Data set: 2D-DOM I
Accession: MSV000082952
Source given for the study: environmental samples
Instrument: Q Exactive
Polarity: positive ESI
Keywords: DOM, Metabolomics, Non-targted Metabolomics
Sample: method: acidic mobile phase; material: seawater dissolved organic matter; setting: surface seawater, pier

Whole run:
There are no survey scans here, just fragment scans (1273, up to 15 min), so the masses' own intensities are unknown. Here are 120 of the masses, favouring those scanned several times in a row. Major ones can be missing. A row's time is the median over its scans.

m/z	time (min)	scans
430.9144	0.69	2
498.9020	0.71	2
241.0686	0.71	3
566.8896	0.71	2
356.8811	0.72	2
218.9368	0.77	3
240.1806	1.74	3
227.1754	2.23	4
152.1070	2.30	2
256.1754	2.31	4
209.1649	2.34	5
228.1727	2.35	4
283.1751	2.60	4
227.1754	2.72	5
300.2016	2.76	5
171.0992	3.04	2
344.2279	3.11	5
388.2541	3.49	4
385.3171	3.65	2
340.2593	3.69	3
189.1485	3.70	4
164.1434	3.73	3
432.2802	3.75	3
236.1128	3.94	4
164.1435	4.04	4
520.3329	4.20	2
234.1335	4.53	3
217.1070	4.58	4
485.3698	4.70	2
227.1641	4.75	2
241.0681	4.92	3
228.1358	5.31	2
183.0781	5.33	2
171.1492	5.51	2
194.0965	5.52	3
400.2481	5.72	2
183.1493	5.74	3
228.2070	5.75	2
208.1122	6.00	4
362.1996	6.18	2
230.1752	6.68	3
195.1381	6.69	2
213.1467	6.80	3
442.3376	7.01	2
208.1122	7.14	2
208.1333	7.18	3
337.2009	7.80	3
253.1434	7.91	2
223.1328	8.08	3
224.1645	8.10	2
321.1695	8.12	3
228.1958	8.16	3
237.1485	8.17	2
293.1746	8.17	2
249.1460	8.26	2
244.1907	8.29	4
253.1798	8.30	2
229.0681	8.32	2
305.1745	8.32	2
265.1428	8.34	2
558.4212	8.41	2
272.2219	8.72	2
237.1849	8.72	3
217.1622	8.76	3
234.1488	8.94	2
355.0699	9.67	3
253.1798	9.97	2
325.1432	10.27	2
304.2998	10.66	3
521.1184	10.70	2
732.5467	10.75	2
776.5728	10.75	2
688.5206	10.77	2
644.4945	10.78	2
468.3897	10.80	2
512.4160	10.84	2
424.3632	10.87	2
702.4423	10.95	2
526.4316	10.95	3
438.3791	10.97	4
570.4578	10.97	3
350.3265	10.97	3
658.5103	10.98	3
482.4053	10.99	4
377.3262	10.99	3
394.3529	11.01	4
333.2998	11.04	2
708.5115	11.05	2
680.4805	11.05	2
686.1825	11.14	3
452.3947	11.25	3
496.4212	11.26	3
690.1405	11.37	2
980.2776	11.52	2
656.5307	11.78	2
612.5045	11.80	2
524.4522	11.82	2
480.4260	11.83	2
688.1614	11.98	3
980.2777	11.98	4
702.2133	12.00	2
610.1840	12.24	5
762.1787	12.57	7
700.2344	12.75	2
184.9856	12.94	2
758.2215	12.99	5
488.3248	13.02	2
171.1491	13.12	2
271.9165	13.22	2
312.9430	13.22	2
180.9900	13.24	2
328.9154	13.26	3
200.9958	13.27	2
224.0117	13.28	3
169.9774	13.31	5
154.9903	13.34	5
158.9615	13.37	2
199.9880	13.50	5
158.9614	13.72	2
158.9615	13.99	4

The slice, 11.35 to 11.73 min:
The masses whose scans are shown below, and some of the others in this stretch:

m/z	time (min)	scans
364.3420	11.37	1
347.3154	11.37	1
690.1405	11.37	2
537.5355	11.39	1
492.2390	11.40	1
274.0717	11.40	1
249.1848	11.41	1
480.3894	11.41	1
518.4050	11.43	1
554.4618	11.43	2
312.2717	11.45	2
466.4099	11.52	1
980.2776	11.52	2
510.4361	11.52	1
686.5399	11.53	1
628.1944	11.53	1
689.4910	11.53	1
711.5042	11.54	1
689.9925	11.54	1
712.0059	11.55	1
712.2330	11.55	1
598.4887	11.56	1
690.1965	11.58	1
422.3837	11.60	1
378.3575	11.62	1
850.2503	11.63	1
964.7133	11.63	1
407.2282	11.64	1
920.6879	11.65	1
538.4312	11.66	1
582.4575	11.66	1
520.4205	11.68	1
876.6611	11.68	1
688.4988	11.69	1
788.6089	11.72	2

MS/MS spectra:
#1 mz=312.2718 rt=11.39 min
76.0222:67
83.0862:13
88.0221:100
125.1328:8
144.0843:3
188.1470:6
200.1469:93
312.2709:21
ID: Tentative composition C19H38NS+. (p = 0.86).
Peak formulas, by exact mass:
m/z 312.2709 C19H38NS+ precursor
m/z 200.1469 C11H22NS+
m/z 188.1470 C10H22NS+
m/z 125.1328 C9H17+
m/z 88.0221 C3H6NS+
m/z 83.0862 C6H11+
m/z 76.0222 C2H6NS+

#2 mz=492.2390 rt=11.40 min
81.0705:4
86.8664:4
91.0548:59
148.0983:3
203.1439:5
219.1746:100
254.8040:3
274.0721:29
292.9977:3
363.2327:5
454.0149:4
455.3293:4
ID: Small ions: 91.0548 C7H7+. Possible markers: 91.0548 (benzyl or tropylium). Ranked ion formulas (unconfirmed): C29H34NO6+, score 0.25. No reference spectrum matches.

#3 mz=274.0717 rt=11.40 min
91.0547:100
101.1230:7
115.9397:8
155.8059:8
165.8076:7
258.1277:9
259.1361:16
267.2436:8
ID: Tentative composition C15H16NS2+. (p = 0.63).
Peak formulas, by exact mass:
m/z 91.0547 C7H7+

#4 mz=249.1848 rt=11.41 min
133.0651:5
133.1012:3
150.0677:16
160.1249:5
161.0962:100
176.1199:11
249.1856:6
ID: Composition C16H25O2+; not identified further. (p = 0.98).
Peak formulas, by exact mass:
m/z 249.1856 C16H25O2+ precursor
m/z 176.1199 C12H16O+•
m/z 161.0962 C11H13O+
m/z 150.0677 C9H10O2+•
m/z 133.0651 C9H9O+

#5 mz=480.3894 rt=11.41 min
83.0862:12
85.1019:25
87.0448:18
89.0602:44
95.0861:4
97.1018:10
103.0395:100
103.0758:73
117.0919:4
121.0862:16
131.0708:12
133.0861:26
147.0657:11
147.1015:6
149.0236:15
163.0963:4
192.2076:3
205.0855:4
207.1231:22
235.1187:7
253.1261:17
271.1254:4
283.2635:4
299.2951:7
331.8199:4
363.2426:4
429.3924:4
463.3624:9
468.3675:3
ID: [M+NH4]+ of C25H50O7; a weak lead is CCCCCCCCCCCCCCCOCCOCCOCCOCCOCC(=O)O or something close to it. (p = 0.67).
Peak formulas, by exact mass:
m/z 299.2951 C19H39O2+
m/z 235.1187 C10H19O6+
m/z 207.1231 C9H19O5+
m/z 163.0963 C7H15O4+
m/z 147.1015 C7H15O3+
m/z 147.0657 C6H11O4+
m/z 131.0708 C6H11O3+
m/z 121.0862 C5H13O3+
m/z 103.0758 C5H11O2+
m/z 103.0395 C4H7O3+
m/z 97.1018 C7H13+
m/z 95.0861 C7H11+
m/z 87.0448 C4H7O2+
m/z 85.1019 C6H13+
m/z 83.0862 C6H11+

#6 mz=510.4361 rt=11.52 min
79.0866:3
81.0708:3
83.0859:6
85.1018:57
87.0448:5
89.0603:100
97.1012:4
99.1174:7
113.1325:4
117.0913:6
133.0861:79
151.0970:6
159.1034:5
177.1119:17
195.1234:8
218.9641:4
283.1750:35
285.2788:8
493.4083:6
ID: Ion C27H60NO7+, likely [M+NH4]+ of C27H56O7; structure open. (p = 0.97).
Possible structures for C27H56O7 [M+NH4]+ (probability):
0.50 CCCCCCCCCCCCCCCOCCOCCOCCOCCOCCOCCO
0.50 something else
Peak formulas, by exact mass:
m/z 283.1750 C12H27O7+
m/z 195.1234 C8H19O5+
m/z 151.0970 C6H15O4+
m/z 117.0913 C6H13O2+
m/z 113.1325 C8H17+
m/z 99.1174 C7H15+
m/z 87.0448 C4H7O2+
m/z 85.1018 C6H13+
m/z 83.0859 C6H11+

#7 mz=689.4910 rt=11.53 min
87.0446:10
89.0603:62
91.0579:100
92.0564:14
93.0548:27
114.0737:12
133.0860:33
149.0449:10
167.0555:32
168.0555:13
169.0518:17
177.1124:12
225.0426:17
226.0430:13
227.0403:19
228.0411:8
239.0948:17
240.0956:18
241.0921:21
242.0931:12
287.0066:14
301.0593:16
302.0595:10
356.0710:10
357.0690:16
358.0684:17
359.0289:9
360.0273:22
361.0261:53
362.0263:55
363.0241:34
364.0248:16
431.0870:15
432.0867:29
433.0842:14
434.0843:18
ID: Small ions: 149.0449 C5H9O5+, 133.0860 C6H13O3+, 93.0548 C3H9O3+, 89.0603 C4H9O2+, 87.0446 C4H7O2+. Possible markers: 133.0860 (polyethylene glycol unit), 89.0603 (polyethylene glycol unit). No confident formula. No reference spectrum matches.

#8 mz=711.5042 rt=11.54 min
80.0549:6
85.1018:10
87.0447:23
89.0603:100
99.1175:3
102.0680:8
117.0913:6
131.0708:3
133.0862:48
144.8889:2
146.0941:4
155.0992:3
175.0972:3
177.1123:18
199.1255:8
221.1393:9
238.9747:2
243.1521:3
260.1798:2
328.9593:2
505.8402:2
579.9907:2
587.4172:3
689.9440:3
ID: Ranked ion formulas (unconfirmed): C40H71O10+, score 0.73. Top candidate: [M+H]+ of C40H70O10. Under C40H71O10+: assigned product ions: 117.0913 C6H13O2+, 87.0447 C4H7O2+, 85.1018 C6H13+. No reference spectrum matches.

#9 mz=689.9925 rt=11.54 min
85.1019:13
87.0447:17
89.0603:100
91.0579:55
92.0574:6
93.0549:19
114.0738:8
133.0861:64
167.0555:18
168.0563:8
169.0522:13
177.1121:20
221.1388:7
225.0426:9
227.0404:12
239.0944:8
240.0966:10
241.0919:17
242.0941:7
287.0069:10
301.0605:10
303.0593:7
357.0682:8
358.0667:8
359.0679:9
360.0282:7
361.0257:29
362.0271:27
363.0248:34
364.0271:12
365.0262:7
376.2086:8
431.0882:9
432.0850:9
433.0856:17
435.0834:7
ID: Small ions: 133.0861 C6H13O3+, 93.0549 C3H9O3+, 89.0603 C4H9O2+, 87.0447 C4H7O2+. Possible markers: 133.0861 (polyethylene glycol unit), 89.0603 (polyethylene glycol unit). No confident formula. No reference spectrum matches.

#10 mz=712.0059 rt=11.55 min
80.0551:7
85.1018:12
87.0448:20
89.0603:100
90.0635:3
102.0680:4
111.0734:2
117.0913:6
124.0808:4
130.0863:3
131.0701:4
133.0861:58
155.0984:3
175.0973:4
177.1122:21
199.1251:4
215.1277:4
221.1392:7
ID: Small ions: 133.0861 C6H13O3+, 117.0913 C6H13O2+, 89.0603 C4H9O2+, 85.1018 C6H13+. Possible markers: 133.0861 (polyethylene glycol unit), 89.0603 (polyethylene glycol unit). No confident formula. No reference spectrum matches.

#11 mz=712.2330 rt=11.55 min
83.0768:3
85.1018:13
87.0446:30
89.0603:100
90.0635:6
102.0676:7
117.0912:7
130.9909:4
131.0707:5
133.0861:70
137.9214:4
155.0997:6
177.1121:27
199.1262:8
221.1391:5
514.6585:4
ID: Small ions: 133.0861 C6H13O3+, 117.0912 C6H13O2+, 89.0603 C4H9O2+, 87.0446 C4H7O2+, 85.1018 C6H13+. Possible markers: 133.0861 (polyethylene glycol unit), 89.0603 (polyethylene glycol unit). No confident formula. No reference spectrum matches.

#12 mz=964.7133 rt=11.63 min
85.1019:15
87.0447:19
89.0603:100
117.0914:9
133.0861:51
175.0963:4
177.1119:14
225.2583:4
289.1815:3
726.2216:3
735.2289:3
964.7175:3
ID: [M+NH4]+ of C48H98O17; a weak lead is CCCCCCCCCCCCCCCCOCCOCCOCCOCCOCCOCCOCCOCCOCCOCCOCCOCCOCCOCCOCCOCCO or something close to it. (p = 0.62).
Peak formulas, by exact mass:
m/z 964.7175 C48H102NO17+ precursor
m/z 177.1119 C8H17O4+
m/z 133.0861 C6H13O3+
m/z 117.0914 C6H13O2+
m/z 89.0603 C4H9O2+
m/z 87.0447 C4H7O2+
m/z 85.1019 C6H13+

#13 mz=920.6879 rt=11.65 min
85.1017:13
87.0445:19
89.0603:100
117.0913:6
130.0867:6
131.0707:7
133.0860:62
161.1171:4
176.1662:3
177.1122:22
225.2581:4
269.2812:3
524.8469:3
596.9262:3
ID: [M+NH4]+ of C46H94O16; a weak lead is CCCCCCCCCCCCCCCCOCCOCCOCCOCCOCCOCCOCCOCCOCCOCCOCCOCCOCCOCCOCCO or something close to it. (p = 0.51). Likely class: Organooxygen compounds.
Possible structures for C46H94O16 [M+NH4]+ (probability):
0.37 CCCCCCCCCCCCCCCCOCCOCCOCCOCCOCCOCCOCCOCCOCCOCCOCCOCCOCCOCCOCCO
0.63 something else
Peak formulas, by exact mass:
m/z 177.1122 C8H17O4+
m/z 133.0860 C6H13O3+
m/z 131.0707 C6H11O3+
m/z 117.0913 C6H13O2+
m/z 89.0603 C4H9O2+
m/z 87.0445 C4H7O2+
m/z 85.1017 C6H13+

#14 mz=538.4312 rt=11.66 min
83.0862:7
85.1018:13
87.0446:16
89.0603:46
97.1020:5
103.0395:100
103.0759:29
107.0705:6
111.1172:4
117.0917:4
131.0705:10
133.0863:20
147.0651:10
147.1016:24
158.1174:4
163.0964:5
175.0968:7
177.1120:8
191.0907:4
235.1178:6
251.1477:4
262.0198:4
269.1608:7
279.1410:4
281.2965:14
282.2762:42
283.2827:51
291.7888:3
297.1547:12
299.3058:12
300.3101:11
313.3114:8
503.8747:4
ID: Composition C28H60NO8+; not identified further. This ion alone may not settle the call. (p = 0.94).
Peak formulas, by exact mass:
m/z 313.3114 C20H41O2+
m/z 297.1547 C12H25O8+
m/z 269.1608 C11H25O7+
m/z 235.1178 C10H19O6+
m/z 175.0968 C8H15O4+
m/z 163.0964 C7H15O4+
m/z 147.1016 C7H15O3+
m/z 147.0651 C6H11O4+
m/z 131.0705 C6H11O3+
m/z 117.0917 C6H13O2+
m/z 111.1172 C8H15+
m/z 107.0705 C4H11O3+
m/z 103.0759 C5H11O2+
m/z 103.0395 C4H7O3+
m/z 97.1020 C7H13+
m/z 87.0446 C4H7O2+
m/z 85.1018 C6H13+
m/z 83.0862 C6H11+

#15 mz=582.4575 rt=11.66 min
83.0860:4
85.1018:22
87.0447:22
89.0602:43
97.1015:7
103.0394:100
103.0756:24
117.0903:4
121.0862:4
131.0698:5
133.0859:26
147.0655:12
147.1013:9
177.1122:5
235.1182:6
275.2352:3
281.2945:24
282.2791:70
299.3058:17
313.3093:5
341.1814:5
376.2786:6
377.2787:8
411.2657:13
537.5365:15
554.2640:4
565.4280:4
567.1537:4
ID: Composition C30H64NO9+; not identified further. (p = 0.99). Likely class: Carboxylic acids and derivatives.
Peak formulas, by exact mass:
m/z 341.1814 C14H29O9+
m/z 282.2791 C18H36NO+
m/z 235.1182 C10H19O6+
m/z 177.1122 C8H17O4+
m/z 147.1013 C7H15O3+
m/z 147.0655 C6H11O4+
m/z 133.0859 C6H13O3+
m/z 131.0698 C6H11O3+
m/z 121.0862 C5H13O3+
m/z 117.0903 C6H13O2+
m/z 103.0756 C5H11O2+
m/z 103.0394 C4H7O3+
m/z 97.1015 C7H13+
m/z 89.0602 C4H9O2+
m/z 87.0447 C4H7O2+
m/z 85.1018 C6H13+

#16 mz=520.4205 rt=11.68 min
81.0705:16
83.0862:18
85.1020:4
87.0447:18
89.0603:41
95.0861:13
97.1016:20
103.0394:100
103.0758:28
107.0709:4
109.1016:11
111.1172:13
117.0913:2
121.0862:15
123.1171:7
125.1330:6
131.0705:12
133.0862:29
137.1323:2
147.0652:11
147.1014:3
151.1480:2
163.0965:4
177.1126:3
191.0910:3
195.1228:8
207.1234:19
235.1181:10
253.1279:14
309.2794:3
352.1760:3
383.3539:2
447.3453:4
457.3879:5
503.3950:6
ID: Ion C28H58NO7+, likely [M+NH4]+ of C28H54O7; structure open. (p = 0.98).
Peak formulas, by exact mass:
m/z 503.3950 C28H55O7+
m/z 253.1279 C10H21O7+
m/z 235.1181 C10H19O6+
m/z 207.1234 C9H19O5+
m/z 195.1228 C8H19O5+
m/z 163.0965 C7H15O4+
m/z 147.0652 C6H11O4+
m/z 131.0705 C6H11O3+
m/z 125.1330 C9H17+
m/z 123.1171 C9H15+
m/z 121.0862 C5H13O3+
m/z 111.1172 C8H15+
m/z 109.1016 C8H13+
m/z 107.0709 C4H11O3+
m/z 103.0758 C5H11O2+
m/z 103.0394 C4H7O3+
m/z 97.1016 C7H13+
m/z 95.0861 C7H11+
m/z 87.0447 C4H7O2+
m/z 85.1020 C6H13+
m/z 83.0862 C6H11+
m/z 81.0705 C6H9+

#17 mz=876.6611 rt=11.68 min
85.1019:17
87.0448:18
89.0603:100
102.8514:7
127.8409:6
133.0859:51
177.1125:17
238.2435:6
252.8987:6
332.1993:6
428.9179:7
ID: [M+NH4]+ of C44H90O15; a weak lead is CCCCCCCCCCCCCCCCOCCOCCOCCOCCOCCOCCOCCOCCOCCOCCOCCOCCOCCOCCO or something close to it. (p = 0.51).
Possible structures for C44H90O15 [M+NH4]+ (probability):
0.43 CCCCCCCCCCCCCCCCOCCOCCOCCOCCOCCOCCOCCOCCOCCOCCOCCOCCOCCOCCO
0.57 something else
Peak formulas, by exact mass:
m/z 177.1125 C8H17O4+
m/z 133.0859 C6H13O3+
m/z 89.0603 C4H9O2+
m/z 87.0448 C4H7O2+
m/z 85.1019 C6H13+

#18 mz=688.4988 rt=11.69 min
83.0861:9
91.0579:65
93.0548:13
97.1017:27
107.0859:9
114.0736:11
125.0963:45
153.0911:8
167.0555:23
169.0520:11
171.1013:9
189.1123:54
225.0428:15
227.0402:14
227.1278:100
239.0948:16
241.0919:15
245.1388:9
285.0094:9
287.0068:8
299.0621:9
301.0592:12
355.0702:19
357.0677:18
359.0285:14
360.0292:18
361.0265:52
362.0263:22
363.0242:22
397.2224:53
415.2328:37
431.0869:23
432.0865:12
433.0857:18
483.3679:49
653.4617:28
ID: Tentative composition C37H70NO10+.
Peak formulas, by exact mass:
m/z 483.3679 C28H51O6+
m/z 415.2328 C21H35O8+
m/z 245.1388 C12H21O5+
m/z 241.0919 C8H17O8+
m/z 239.0948 C15H13NO2+•
m/z 227.1278 C12H19O4+
m/z 227.0402 C6H11O9+
m/z 225.0428 C13H7NO3+•
m/z 189.1123 C9H17O4+
m/z 171.1013 C9H15O3+
m/z 169.0520 C11H7NO+•
m/z 167.0555 C5H11O6+
m/z 153.0911 C9H13O2+
m/z 125.0963 C8H13O+
m/z 107.0859 C8H11+
m/z 97.1017 C7H13+
m/z 93.0548 C3H9O3+
m/z 83.0861 C6H11+

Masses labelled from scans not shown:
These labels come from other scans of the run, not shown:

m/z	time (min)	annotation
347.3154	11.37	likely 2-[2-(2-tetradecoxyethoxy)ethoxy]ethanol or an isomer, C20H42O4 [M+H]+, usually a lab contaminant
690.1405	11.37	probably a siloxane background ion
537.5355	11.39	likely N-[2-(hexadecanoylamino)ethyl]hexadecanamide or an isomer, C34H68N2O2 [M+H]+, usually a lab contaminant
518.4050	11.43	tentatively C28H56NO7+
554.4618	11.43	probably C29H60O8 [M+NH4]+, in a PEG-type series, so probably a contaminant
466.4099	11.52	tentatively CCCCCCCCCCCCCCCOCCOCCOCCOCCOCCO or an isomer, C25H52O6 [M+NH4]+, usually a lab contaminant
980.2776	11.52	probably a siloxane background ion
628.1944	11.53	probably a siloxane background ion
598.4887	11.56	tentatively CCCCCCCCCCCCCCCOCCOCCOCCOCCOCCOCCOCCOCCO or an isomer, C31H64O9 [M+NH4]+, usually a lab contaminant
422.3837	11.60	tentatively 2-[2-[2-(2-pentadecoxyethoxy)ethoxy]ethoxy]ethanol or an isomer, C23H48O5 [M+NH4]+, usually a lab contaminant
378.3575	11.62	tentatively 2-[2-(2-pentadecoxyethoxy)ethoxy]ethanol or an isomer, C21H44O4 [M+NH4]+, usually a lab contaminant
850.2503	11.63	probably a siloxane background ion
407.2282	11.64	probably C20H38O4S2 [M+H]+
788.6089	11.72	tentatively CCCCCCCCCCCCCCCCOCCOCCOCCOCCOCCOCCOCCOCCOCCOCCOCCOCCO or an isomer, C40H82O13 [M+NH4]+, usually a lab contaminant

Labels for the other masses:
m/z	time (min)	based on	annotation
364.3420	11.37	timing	probably [M+NH4]+ of the molecule that gives 347.3154 (likely 2-[2-(2-tetradecoxyethoxy)ethoxy]ethanol or an isomer), usually a lab contaminant
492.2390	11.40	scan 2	unlabelled
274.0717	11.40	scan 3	tentatively C15H16NS2+
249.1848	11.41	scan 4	C16H25O2+
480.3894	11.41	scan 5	tentatively CCCCCCCCCCCCCCCOCCOCCOCCOCCOCC(=O)O or an isomer, C25H50O7 [M+NH4]+, usually a lab contaminant
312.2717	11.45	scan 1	tentatively C19H38NS+
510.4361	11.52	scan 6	probably C27H56O7 [M+NH4]+, in a PEG-type series, so probably a contaminant
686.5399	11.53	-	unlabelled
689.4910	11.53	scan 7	unlabelled
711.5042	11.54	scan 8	unlabelled
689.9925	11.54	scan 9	unlabelled
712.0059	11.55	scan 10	unlabelled
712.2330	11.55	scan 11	unlabelled
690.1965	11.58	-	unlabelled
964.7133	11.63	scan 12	tentatively CCCCCCCCCCCCCCCCOCCOCCOCCOCCOCCOCCOCCOCCOCCOCCOCCOCCOCCOCCOCCOCCO or an isomer, C48H98O17 [M+NH4]+, usually a lab contaminant
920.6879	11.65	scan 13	tentatively CCCCCCCCCCCCCCCCOCCOCCOCCOCCOCCOCCOCCOCCOCCOCCOCCOCCOCCOCCOCCO or an isomer, C46H94O16 [M+NH4]+, usually a lab contaminant
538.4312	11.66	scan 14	probably C28H60NO8+
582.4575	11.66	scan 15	C30H64NO9+
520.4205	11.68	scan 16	probably C28H54O7 [M+NH4]+
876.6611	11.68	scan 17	tentatively CCCCCCCCCCCCCCCCOCCOCCOCCOCCOCCOCCOCCOCCOCCOCCOCCOCCOCCOCCO or an isomer, C44H90O15 [M+NH4]+, usually a lab contaminant
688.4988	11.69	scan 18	tentatively C37H70NO10+

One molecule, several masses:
- At 11.37 min, 2 masses probably come from one molecule, likely 2-[2-(2-tetradecoxyethoxy)ethoxy]ethanol or an isomer (C20H42O4), usually a lab contaminant: 347.3154 [M+H]+ and 364.3420 [M+NH4]+.